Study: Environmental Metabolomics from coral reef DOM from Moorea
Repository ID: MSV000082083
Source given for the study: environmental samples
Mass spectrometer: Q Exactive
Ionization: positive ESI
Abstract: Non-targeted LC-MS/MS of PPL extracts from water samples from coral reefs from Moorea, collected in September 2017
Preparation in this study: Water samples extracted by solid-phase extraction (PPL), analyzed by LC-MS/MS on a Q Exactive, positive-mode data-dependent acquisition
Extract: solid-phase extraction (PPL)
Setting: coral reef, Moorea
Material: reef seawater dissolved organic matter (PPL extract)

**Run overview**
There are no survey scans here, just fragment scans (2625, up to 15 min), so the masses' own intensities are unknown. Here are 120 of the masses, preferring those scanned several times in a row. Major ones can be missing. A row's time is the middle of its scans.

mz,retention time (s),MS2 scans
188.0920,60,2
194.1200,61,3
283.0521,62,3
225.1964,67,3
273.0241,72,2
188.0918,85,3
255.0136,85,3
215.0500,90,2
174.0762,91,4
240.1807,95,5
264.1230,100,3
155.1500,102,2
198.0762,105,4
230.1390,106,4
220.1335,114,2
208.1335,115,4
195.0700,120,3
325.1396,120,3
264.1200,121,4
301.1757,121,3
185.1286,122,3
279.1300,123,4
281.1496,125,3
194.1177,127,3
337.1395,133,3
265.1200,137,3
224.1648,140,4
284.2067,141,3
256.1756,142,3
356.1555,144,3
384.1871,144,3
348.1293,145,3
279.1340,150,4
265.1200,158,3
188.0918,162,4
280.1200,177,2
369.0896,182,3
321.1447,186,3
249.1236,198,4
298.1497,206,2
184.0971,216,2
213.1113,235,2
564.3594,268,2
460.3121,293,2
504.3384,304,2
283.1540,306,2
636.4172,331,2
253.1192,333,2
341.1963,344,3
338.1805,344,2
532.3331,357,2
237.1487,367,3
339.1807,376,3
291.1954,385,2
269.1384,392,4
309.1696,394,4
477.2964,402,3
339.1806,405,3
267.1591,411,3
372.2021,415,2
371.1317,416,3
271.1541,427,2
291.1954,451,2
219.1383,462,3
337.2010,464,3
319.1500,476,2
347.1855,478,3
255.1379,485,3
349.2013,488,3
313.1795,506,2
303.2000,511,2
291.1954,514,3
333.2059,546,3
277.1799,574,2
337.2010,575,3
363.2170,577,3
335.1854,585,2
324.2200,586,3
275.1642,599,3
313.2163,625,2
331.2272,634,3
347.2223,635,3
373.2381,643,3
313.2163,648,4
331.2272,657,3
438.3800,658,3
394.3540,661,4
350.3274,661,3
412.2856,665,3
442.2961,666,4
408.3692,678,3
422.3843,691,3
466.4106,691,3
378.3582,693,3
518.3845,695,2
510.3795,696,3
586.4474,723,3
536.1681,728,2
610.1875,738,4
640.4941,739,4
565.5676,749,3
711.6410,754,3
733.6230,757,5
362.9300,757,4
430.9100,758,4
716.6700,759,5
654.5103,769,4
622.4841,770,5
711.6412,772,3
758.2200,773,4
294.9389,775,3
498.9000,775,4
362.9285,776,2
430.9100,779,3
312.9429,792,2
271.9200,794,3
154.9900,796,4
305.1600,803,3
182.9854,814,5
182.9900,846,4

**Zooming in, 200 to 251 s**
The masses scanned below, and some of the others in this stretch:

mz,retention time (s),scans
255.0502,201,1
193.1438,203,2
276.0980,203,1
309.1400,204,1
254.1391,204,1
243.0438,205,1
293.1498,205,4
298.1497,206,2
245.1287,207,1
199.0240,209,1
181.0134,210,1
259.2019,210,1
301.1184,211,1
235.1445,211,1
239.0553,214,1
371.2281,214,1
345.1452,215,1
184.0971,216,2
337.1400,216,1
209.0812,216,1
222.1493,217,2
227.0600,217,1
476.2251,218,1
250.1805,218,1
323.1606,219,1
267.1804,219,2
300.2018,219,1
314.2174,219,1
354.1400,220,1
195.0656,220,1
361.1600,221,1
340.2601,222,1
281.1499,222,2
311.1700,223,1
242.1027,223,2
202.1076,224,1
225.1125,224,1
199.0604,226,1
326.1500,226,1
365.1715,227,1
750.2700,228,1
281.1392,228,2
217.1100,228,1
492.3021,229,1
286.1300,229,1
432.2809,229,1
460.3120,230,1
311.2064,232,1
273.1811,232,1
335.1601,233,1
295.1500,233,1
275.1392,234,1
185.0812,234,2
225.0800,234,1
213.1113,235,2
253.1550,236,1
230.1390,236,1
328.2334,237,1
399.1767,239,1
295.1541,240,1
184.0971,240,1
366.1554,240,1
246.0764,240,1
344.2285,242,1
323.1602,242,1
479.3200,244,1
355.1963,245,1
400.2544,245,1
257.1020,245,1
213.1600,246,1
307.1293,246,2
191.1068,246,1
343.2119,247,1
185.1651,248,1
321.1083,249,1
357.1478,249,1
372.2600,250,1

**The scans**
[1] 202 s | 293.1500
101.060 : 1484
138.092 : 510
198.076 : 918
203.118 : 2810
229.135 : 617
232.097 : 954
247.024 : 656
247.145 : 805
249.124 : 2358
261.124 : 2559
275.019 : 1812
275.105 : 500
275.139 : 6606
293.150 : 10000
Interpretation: Ion formula C15H21N2O4+; adduct and structure open. Confidence 0.99.
Annotated peaks: 101.060 C5H9O2+; 138.092 C8H12NO+; 198.076 C9H12NO4+ (C6H9N lost); 203.118 C12H15N2O+ (C3H6O3 lost); 232.097 C13H14NO3+ (C2H7NO lost); 247.145 C14H19N2O2+ (CH2O2 lost); 249.124 C13H17N2O3+ (C2H4O lost); 261.124 C14H17N2O3+ (CH4O lost); 275.139 C15H19N2O3+ (H2O lost); 293.150 precursor

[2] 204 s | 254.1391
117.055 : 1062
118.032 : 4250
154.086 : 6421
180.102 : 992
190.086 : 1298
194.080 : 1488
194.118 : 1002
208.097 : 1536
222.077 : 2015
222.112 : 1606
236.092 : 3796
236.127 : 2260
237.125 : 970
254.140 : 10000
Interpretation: Ion formula C13H20NO4+; adduct and structure open.

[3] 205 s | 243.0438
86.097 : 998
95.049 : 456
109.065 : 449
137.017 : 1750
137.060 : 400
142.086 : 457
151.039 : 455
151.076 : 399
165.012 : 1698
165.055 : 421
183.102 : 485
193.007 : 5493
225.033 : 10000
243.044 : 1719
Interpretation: C9H11N2O4S+; most likely C9H10N2O4S as [M+H]+. No structure assigned. Confidence 0.77.
Annotated peaks: 95.049 C6H7O+; 109.065 C7H9O+; 137.017 C6H5N2S+; 137.060 C8H9O2+; 151.039 C8H7O3+ (CH4N2OS lost); 165.012 C7H5N2OS+ (C2H6O3 lost); 165.055 C9H9O3+ (H2N2OS lost); 193.007 C8H5N2O2S+; 225.033 C9H9N2O3S+ (H2O lost); 243.044 precursor

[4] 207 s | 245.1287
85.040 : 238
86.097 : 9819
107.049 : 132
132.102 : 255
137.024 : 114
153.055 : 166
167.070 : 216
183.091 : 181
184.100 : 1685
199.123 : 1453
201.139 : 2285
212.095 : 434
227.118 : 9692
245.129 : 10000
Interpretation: Ion formula C14H17N2O2+; adduct and structure open. Confidence 1.00.
Annotated peaks: 86.097 C5H12N+; 184.100 C12H12N2+•; 199.123 C13H15N2+ (CH2O2 lost); 201.139 C13H17N2+ (CO2 lost); 227.118 C14H15N2O+ (H2O lost); 245.129 precursor

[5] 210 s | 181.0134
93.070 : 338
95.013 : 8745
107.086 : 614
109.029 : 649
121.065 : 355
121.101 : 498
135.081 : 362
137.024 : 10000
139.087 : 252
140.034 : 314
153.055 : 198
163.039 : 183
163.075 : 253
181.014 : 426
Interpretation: Ion formula C8H5O5+; adduct and structure open. Another ion of the same compound would help confirm this. Confidence 0.93.
Annotated peaks: 95.013 C5H3O2+ (C3H2O3 lost); 109.029 C6H5O2+ (C2O3 lost); 137.024 C7H5O3+ (CO2 lost); 181.014 precursor

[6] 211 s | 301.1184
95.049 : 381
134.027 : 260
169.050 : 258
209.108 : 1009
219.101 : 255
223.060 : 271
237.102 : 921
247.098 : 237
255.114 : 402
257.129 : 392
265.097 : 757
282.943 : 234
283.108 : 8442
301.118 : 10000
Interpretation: C16H17N2O4+; most likely C16H16N2O4 as [M+H]+. No structure assigned. Confidence 0.86.
Annotated peaks: 95.049 C6H7O+; 209.108 C14H13N2+ (C2H4O4 lost); 237.102 C15H13N2O+ (CH2O2 + H2O lost); 255.114 C15H15N2O2+ (CH2O2 lost); 257.129 C15H17N2O2+ (CO2 lost); 265.097 C16H13N2O2+ (2 H2O lost); 283.108 C16H15N2O3+ (H2O lost); 301.118 precursor

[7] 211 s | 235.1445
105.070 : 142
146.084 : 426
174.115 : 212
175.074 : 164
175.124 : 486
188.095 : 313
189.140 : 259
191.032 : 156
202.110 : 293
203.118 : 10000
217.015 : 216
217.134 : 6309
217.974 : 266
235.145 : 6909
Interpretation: C13H19N2O2+; most likely C13H18N2O2 as [M+H]+. No structure assigned. Confidence 0.72.
Annotated peaks: 175.124 C11H15N2+ (C2H4O2 lost); 203.118 C12H15N2O+ (CH4O lost); 217.134 C13H17N2O+ (H2O lost); 235.145 precursor

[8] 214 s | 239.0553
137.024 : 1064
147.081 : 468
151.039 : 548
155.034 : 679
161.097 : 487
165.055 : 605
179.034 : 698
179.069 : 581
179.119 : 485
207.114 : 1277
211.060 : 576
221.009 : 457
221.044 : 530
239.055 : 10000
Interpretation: C11H11O6+; most likely C11H10O6 as [M+H]+. No structure assigned. Confidence 0.71.
Annotated peaks: 137.024 C7H5O3+; 151.039 C8H7O3+ (C3H4O3 lost); 155.034 C7H7O4+ (C4H4O2 lost); 165.055 C9H9O3+ (C2H2O3 lost); 179.034 C9H7O4+ (C2H4O2 lost); 211.060 C10H11O5+ (CO lost); 221.044 C11H9O5+ (H2O lost); 239.055 precursor

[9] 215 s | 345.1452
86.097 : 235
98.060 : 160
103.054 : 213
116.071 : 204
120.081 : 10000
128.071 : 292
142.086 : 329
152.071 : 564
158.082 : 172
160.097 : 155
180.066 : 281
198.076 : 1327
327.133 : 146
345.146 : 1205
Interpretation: C18H21N2O5+; most likely C18H20N2O5 as [M+H]+. No structure assigned. Confidence 0.88.
Candidates for C18H20N2O5 [M+H]+, with the chance of each: NC(Cc1ccccc1)C(=O)NC(Cc1ccc(O)c(O)c1)C(=O)O (0.38); other (0.62)
Annotated peaks: 120.081 C8H10N+; 152.071 C8H10NO2+; 198.076 C9H12NO4+; 345.146 precursor

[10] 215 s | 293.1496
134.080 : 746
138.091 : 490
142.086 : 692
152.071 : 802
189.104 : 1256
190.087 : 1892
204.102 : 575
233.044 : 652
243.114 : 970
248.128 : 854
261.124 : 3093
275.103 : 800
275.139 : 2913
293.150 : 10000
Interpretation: Best ion formula, uncertain: C15H21N2O4+. Confidence 0.72.
Annotated peaks: 138.091 C8H12NO+; 142.086 C7H12NO2+; 152.071 C8H10NO2+; 190.087 C11H12NO2+; 204.102 C12H14NO2+ (C3H7NO2 lost); 243.114 C14H15N2O2+; 248.128 C14H18NO3+ (CH3NO lost); 261.124 C14H17N2O3+ (CH4O lost); 275.139 C15H19N2O3+ (H2O lost); 293.150 precursor

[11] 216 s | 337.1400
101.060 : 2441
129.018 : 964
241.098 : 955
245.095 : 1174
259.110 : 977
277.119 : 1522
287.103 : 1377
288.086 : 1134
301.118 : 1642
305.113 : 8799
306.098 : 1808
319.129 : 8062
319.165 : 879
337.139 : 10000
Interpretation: Best ion formula, uncertain: C16H21N2O6+. Confidence 0.71.
Candidates for C16H20N2O6 [M+H]+, with the chance of each: COC1=C(C)C(=O)C2=C(C1=O)C1CN(C)C(=O)C(O)(C2OC)N1C (0.07); COC12C(CO)C3=C(C(=O)C(C)=C(OCCO)C3=O)N1CC1NC12 (0.05); COC1=C(C)C(=O)C2=C(C1=O)C(CO)C1(O)C3C(C(OC)N21)N3C (0.05); other (0.83)
Annotated peaks: 101.060 C5H9O2+; 129.018 C5H5O4+; 241.098 C14H13N2O2+; 277.119 C14H17N2O4+ (C2H4O2 lost); 287.103 C15H15N2O4+; 288.086 C15H14NO5+; 301.118 C16H17N2O4+ (2 H2O lost); 305.113 C15H17N2O5+ (CH4O lost); 306.098 C15H16NO6+ (CH5N lost); 319.129 C16H19N2O5+ (H2O lost); 337.139 precursor

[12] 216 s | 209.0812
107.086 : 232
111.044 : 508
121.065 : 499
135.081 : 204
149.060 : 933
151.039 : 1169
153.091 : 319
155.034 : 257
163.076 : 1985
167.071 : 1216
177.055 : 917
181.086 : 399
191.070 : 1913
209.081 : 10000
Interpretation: Ion formula C11H13O4+; adduct and structure open. Confidence 1.00.
Annotated peaks: 107.086 C8H11+; 111.044 C6H7O2+ (C5H6O2 lost); 121.065 C8H9O+ (C3H4O3 lost); 135.081 C9H11O+ (C2H2O3 lost); 149.060 C9H9O2+ (C2H4O2 lost); 151.039 C8H7O3+ (C3H6O lost); 153.091 C9H13O2+ (C2O2 lost); 155.034 C7H7O4+ (C4H6 lost); 163.076 C10H11O2+ (CH2O2 lost); 167.071 C9H11O3+ (C2H2O lost); 177.055 C10H9O3+ (CH4O lost); 181.086 C10H13O3+ (CO lost); 191.070 C11H11O3+ (H2O lost); 209.081 precursor

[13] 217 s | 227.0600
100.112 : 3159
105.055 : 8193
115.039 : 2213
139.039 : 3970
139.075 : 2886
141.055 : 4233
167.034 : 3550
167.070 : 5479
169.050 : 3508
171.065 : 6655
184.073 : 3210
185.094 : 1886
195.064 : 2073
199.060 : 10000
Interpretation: Low-mass fragments fit 167.070 C9H11O3+, 105.055 C4H9O3+. Formula: undetermined. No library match.

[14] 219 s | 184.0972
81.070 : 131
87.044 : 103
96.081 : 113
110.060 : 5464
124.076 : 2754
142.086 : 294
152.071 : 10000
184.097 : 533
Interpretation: C9H14NO3+; most likely C9H13NO3 as [M+H]+. No structure assigned. Confidence 0.81.
Annotated peaks: 110.060 C6H8NO+ (C3H6O2 lost); 124.076 C7H10NO+ (C2H4O2 lost); 152.071 C8H10NO2+ (CH4O lost); 184.097 precursor

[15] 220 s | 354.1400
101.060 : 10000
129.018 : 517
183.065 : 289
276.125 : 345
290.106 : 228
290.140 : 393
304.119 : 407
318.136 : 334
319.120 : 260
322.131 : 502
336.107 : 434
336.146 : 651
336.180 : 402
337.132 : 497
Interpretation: Low-mass fragments fit 129.018 C5H5O4+, 101.060 C5H9O2+. Ranked ion formulas (unconfirmed): C13H24NO10+ 0.13. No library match.

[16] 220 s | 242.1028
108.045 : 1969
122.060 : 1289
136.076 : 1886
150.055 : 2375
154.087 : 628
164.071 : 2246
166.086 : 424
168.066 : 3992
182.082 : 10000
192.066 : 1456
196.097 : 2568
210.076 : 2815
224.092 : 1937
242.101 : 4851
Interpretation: C11H16NO5+; most likely C11H15NO5 as [M+H]+. No structure assigned. Confidence 0.89.
Annotated peaks: 108.045 C6H6NO+; 122.060 C7H8NO+; 136.076 C8H10NO+; 150.055 C8H8NO2+ (C3H8O3 lost); 154.087 C8H12NO2+ (C3H4O3 lost); 164.071 C9H10NO2+ (C2H6O3 lost); 166.086 C9H12NO2+ (C2H4O3 lost); 168.066 C8H10NO3+ (C3H6O2 lost); 182.082 C9H12NO3+ (C2H4O2 lost); 192.066 C10H10NO3+; 196.097 C10H14NO3+ (CH2O2 lost); 210.076 C10H12NO4+ (CH4O lost); 224.092 C11H14NO4+ (H2O lost); 242.101 precursor

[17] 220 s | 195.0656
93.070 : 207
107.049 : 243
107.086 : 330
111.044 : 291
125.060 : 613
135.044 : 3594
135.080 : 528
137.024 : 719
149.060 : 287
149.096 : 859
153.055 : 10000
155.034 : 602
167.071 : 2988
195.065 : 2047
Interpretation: Ion formula C10H11O4+; adduct and structure open. Confidence 1.00.
Annotated peaks: 125.060 C7H9O2+ (C3H2O2 lost); 135.044 C8H7O2+ (C2H4O2 lost); 137.024 C7H5O3+ (C3H6O lost); 153.055 C8H9O3+ (C2H2O lost); 155.034 C7H7O4+ (C3H4 lost); 167.071 C9H11O3+ (CO lost); 195.065 precursor

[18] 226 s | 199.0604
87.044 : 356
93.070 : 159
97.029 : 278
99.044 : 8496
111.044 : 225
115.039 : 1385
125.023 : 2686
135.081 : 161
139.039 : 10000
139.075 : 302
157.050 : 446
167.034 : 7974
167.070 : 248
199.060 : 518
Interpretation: Ion formula C9H11O5+; adduct and structure open. Confidence 1.00.
Annotated peaks: 99.044 C5H7O2+; 115.039 C5H7O3+ (C4H4O2 lost); 125.023 C6H5O3+ (C3H6O2 lost); 139.039 C7H7O3+ (C2H4O2 lost); 157.050 C7H9O4+ (C2H2O lost); 167.034 C8H7O4+ (CH4O lost); 199.060 precursor

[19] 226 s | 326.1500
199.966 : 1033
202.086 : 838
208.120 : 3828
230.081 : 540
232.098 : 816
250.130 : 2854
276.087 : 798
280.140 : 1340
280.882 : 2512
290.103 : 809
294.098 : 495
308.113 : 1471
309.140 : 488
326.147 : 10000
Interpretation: Formula: undetermined. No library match.

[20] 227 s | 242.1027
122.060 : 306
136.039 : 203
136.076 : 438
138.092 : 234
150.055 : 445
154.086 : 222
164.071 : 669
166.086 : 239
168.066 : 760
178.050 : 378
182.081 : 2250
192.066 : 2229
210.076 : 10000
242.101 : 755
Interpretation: C11H16NO5+; most likely C11H15NO5 as [M+H]+. No structure assigned. Confidence 0.89.
Annotated peaks: 136.076 C8H10NO+; 150.055 C8H8NO2+ (C3H8O3 lost); 164.071 C9H10NO2+ (C2H6O3 lost); 168.066 C8H10NO3+ (C3H6O2 lost); 182.081 C9H12NO3+ (C2H4O2 lost); 192.066 C10H10NO3+; 210.076 C10H12NO4+ (CH4O lost); 242.101 precursor

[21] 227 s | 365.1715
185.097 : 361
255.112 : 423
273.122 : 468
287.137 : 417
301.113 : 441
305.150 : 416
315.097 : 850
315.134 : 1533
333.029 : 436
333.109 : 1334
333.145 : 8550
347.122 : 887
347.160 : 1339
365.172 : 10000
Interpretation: Ion formula C18H25N2O6+; adduct and structure open. Confidence 0.91.
Annotated peaks: 185.097 C13H13O+; 255.112 C15H15N2O2+; 305.150 C16H21N2O4+ (C2H4O2 lost); 315.134 C17H19N2O4+; 333.145 C17H21N2O5+ (CH4O lost); 347.160 C18H23N2O5+ (H2O lost); 365.172 precursor

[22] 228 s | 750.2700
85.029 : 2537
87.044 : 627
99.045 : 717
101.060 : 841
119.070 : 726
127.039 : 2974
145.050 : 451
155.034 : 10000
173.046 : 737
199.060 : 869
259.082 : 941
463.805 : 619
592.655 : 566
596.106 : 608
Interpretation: Low-mass fragments fit 155.034 C7H7O4+, 127.039 C6H7O3+, 119.070 C5H11O3+, 101.060 C5H9O2+, 99.045 C5H7O2+, 87.044 C4H7O2+, 85.029 C4H5O2+. Formula: undetermined. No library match.

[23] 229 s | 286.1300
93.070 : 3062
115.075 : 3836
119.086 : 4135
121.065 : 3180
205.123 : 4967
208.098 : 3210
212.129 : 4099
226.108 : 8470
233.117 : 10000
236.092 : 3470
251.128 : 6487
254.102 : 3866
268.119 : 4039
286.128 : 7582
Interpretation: Losses from the precursor: H2O to 268.119, C2H2O3 to 212.129. Low-mass fragments fit 121.065 C8H9O+, 119.086 C9H11+, 115.075 C6H11O2+, 93.070 C7H9+. Formula: undetermined. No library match.

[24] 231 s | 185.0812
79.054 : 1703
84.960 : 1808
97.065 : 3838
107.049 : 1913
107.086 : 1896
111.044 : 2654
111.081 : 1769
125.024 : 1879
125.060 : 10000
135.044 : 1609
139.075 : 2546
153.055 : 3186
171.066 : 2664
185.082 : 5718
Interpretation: C9H13O4+; most likely C9H12O4 as [M+H]+. No structure assigned. Confidence 0.82.
Annotated peaks: 79.054 C6H7+; 97.065 C6H9O+ (C3H4O3 lost); 107.049 C7H7O+ (C2H6O3 lost); 107.086 C8H11+ (CH2O4 lost); 111.044 C6H7O2+ (C3H6O2 lost); 111.081 C7H11O+ (C2H2O3 lost); 125.024 C6H5O3+ (C3H8O lost); 125.060 C7H9O2+ (C2H4O2 lost); 135.044 C8H7O2+; 139.075 C8H11O2+ (CH2O2 lost); 153.055 C8H9O3+ (CH4O lost); 171.066 C8H11O4+ (CH2 lost); 185.082 precursor

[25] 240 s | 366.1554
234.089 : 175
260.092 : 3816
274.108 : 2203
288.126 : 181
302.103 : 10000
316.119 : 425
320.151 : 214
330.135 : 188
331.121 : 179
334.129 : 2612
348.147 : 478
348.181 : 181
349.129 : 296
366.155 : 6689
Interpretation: C18H24NO7+; most likely C18H23NO7 as [M+H]+. No structure assigned. Confidence 0.86.
Annotated peaks: 260.092 C14H14NO4+; 274.108 C15H16NO4+ (C3H8O3 lost); 302.103 C16H16NO5+; 316.119 C17H18NO5+; 334.129 C17H20NO6+ (CH4O lost); 366.155 precursor

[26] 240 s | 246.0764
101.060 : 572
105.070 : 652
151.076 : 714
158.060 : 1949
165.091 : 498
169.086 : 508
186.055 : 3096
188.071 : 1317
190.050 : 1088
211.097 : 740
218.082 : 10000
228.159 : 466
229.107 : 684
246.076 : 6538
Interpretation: Ion formula C13H12NO4+; adduct and structure open. Confidence 1.00.
Annotated peaks: 105.070 C8H9+; 158.060 C10H8NO+ (C3H4O3 lost); 186.055 C11H8NO2+ (C2H4O2 lost); 188.071 C11H10NO2+ (C2H2O2 lost); 190.050 C10H8NO3+ (C3H4O lost); 218.082 C12H12NO3+ (CO lost); 246.076 precursor

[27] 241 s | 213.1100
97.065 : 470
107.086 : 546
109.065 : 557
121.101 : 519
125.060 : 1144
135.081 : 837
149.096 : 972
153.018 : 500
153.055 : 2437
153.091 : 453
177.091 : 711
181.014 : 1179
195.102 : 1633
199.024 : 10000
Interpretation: Low-mass fragments fit 153.055 C8H9O3+. Formula: undetermined. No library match.

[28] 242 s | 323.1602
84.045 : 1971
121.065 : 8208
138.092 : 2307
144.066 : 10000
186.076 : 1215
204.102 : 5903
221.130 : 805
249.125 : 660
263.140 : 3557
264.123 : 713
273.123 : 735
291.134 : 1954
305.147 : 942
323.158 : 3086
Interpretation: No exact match. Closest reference: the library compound, CC(=O)NC(CCC(=O)O)C(=O)NCCc1ccc(O)cc1 ([M+H]+ 309.1445), shifted by +14.0157 (+CH2). 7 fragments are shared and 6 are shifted. Likely C16H22N2O5, observed as [M+H]+. Reads as one more CH2 (methylated form or homolog). The scaffold is a hypothesis.
Annotated peaks: 84.045 C4H6NO+; 121.065 C8H9O+; 138.092 C8H12NO+; 144.066 C6H10NO3+; 186.076 C8H12NO4+; 204.102 C12H14NO2+; 263.140 C14H19N2O3+ (C2H4O2 lost); 264.123 C14H18NO4+ (C2H5NO lost); 323.158 precursor

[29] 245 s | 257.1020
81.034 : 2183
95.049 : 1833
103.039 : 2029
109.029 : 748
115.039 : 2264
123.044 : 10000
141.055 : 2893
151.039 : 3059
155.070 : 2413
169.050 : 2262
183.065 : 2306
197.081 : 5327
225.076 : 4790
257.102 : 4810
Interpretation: Ion formula C12H17O6+; adduct and structure open. Confidence 0.99.
Annotated peaks: 81.034 C5H5O+; 95.049 C6H7O+; 103.039 C4H7O3+; 109.029 C6H5O2+; 115.039 C5H7O3+; 123.044 C7H7O2+; 141.055 C7H9O3+; 151.039 C8H7O3+; 155.070 C8H11O3+; 169.050 C8H9O4+ (C4H8O2 lost); 183.065 C9H11O4+ (C3H6O2 lost); 197.081 C10H13O4+ (C2H4O2 lost); 225.076 C11H13O5+ (CH4O lost); 257.102 precursor

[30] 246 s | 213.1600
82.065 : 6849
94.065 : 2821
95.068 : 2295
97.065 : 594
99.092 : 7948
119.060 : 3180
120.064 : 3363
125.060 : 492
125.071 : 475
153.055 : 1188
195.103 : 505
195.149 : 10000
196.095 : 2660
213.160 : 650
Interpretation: C11H21N2O2+; most likely C11H20N2O2 as [M+H]+. No structure assigned. Confidence 0.93.
Annotated peaks: 82.065 C5H8N+; 94.065 C6H8N+; 97.065 C6H9O+; 99.092 C5H11N2+; 125.060 C7H9O2+ (C4H12N2 lost); 125.071 C6H9N2O+ (C5H12O lost); 195.149 C11H19N2O+ (H2O lost); 213.160 precursor

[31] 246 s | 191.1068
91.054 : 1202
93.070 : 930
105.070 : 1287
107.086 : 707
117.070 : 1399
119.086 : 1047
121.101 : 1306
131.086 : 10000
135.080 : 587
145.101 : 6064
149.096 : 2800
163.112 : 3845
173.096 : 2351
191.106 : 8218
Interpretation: Ion formula C12H15O2+; adduct and structure open. Possibly formed in the source. Confidence 1.00.
Annotated peaks: 91.054 C7H7+; 93.070 C7H9+ (C5H6O2 lost); 105.070 C8H9+ (C4H6O2 lost); 107.086 C8H11+ (C4H4O2 lost); 117.070 C9H9+ (C3H6O2 lost); 119.086 C9H11+ (C3H4O2 lost); 121.101 C9H13+ (C3H2O2 lost); 135.080 C9H11O+ (C3H4O lost); 149.096 C10H13O+ (C2H2O lost); 163.112 C11H15O+ (CO lost); 173.096 C12H13O+ (H2O lost); 191.106 precursor

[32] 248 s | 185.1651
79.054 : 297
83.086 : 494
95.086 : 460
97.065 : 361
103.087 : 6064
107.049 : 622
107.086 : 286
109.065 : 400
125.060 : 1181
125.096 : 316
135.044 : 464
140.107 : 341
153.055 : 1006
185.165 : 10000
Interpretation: Ion formula C10H21N2O+; adduct and structure open. Confidence 0.91.
Annotated peaks: 79.054 C6H7+; 83.086 C6H11+; 95.086 C7H11+ (C3H10N2O lost); 97.065 C6H9O+ (C4H12N2 lost); 103.087 C4H11N2O+ (C6H10 lost); 107.086 C8H11+; 125.096 C8H13O+ (C2H8N2 lost); 140.107 C8H14NO+ (C2H7N lost); 185.165 precursor

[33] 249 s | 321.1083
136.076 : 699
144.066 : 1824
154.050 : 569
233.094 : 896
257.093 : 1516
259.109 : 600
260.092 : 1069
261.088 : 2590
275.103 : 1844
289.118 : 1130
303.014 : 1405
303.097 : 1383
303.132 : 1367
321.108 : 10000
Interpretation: Ion formula C15H17N2O6+; adduct and structure open. Confidence 0.98.
Annotated peaks: 136.076 C8H10NO+; 144.066 C6H10NO3+; 154.050 C7H8NO3+; 257.093 C14H13N2O3+ (CH2O2 + H2O lost); 259.109 C14H15N2O3+ (CH2O3 lost); 260.092 C14H14NO4+ (CH3NO2 lost); 261.088 C13H13N2O4+ (C2H4O2 lost); 275.103 C14H15N2O4+ (CH2O2 lost); 321.108 precursor

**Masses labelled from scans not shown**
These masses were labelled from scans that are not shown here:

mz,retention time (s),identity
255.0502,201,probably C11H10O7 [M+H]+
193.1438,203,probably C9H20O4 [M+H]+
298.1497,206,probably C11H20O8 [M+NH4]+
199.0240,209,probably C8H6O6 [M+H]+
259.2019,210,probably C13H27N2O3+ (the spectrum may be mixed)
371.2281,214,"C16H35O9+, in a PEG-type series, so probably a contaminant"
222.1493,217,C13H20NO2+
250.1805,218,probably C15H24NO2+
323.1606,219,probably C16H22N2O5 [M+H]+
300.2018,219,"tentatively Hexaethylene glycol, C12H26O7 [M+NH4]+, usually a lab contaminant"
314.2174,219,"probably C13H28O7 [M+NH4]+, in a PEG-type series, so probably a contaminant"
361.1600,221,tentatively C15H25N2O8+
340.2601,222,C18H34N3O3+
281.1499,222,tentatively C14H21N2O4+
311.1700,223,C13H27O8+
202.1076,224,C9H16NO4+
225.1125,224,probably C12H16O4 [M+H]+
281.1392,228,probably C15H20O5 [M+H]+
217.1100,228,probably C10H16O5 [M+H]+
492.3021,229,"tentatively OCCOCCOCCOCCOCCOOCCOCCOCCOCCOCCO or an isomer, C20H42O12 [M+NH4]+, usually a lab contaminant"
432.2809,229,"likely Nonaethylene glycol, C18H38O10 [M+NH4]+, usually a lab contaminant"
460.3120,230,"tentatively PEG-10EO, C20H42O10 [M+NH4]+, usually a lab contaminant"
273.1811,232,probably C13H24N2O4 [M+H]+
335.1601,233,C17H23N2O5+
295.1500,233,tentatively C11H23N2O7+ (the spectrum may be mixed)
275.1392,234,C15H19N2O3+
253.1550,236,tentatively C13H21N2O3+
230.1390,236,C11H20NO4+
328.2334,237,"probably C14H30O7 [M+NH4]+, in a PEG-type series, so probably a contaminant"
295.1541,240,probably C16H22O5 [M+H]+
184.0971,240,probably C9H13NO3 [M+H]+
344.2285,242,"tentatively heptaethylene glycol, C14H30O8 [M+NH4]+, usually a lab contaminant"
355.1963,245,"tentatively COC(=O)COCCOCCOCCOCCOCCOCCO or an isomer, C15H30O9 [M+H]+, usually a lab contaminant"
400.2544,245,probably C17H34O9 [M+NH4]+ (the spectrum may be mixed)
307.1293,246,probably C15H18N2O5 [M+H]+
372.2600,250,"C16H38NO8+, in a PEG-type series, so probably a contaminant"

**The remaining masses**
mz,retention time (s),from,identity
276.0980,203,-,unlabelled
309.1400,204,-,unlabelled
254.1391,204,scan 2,probably C13H20NO4+
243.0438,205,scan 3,probably C9H10N2O4S [M+H]+
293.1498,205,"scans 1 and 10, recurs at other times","C15H21N2O4+ (perhaps background, or a peak's tail)"
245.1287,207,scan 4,C14H17N2O2+
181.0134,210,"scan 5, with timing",probably [M+H-H2O]+ of the molecule that gives 199.0240 (C8H6O6)
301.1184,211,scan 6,probably C16H16N2O4 [M+H]+
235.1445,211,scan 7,probably C13H18N2O2 [M+H]+
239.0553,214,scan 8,probably C11H10O6 [M+H]+
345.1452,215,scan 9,probably C18H20N2O5 [M+H]+
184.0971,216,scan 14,probably C9H13NO3 [M+H]+
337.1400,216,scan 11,tentatively C16H21N2O6+
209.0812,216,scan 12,C11H13O4+
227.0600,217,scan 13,unlabelled
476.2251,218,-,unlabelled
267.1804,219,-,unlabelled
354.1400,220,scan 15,unlabelled
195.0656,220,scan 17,C10H11O4+
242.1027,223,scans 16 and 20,probably C11H15NO5 [M+H]+
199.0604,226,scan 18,C9H11O5+
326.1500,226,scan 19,unlabelled
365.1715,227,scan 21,C18H25N2O6+
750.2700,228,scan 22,unlabelled
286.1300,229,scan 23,unlabelled
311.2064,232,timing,"probably [M+H]+ of the molecule that gives 328.2334 (C14H30O7), in a PEG-type series, so probably a contaminant"
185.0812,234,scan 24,probably C9H12O4 [M+H]+
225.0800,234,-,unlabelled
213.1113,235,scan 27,unlabelled
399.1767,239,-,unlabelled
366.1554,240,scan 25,probably C18H23NO7 [M+H]+
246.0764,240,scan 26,C13H12NO4+
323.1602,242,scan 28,probably C16H22N2O5 [M+H]+
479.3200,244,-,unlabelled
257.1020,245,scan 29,C12H17O6+
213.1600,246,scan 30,probably C11H20N2O2 [M+H]+
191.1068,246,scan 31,C12H15O2+
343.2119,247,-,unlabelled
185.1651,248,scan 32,C10H21N2O+
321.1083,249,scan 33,C15H17N2O6+
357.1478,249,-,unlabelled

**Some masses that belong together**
- At 209 s, 2 masses probably come from one molecule, C8H6O6: 199.0240 [M+H]+ and 181.0134 [M+H-H2O]+.
- At 237 s, 2 masses probably come from one molecule, C14H30O7, in a PEG-type series, so probably a contaminant: 328.2334 [M+NH4]+ and 311.2064 [M+H]+.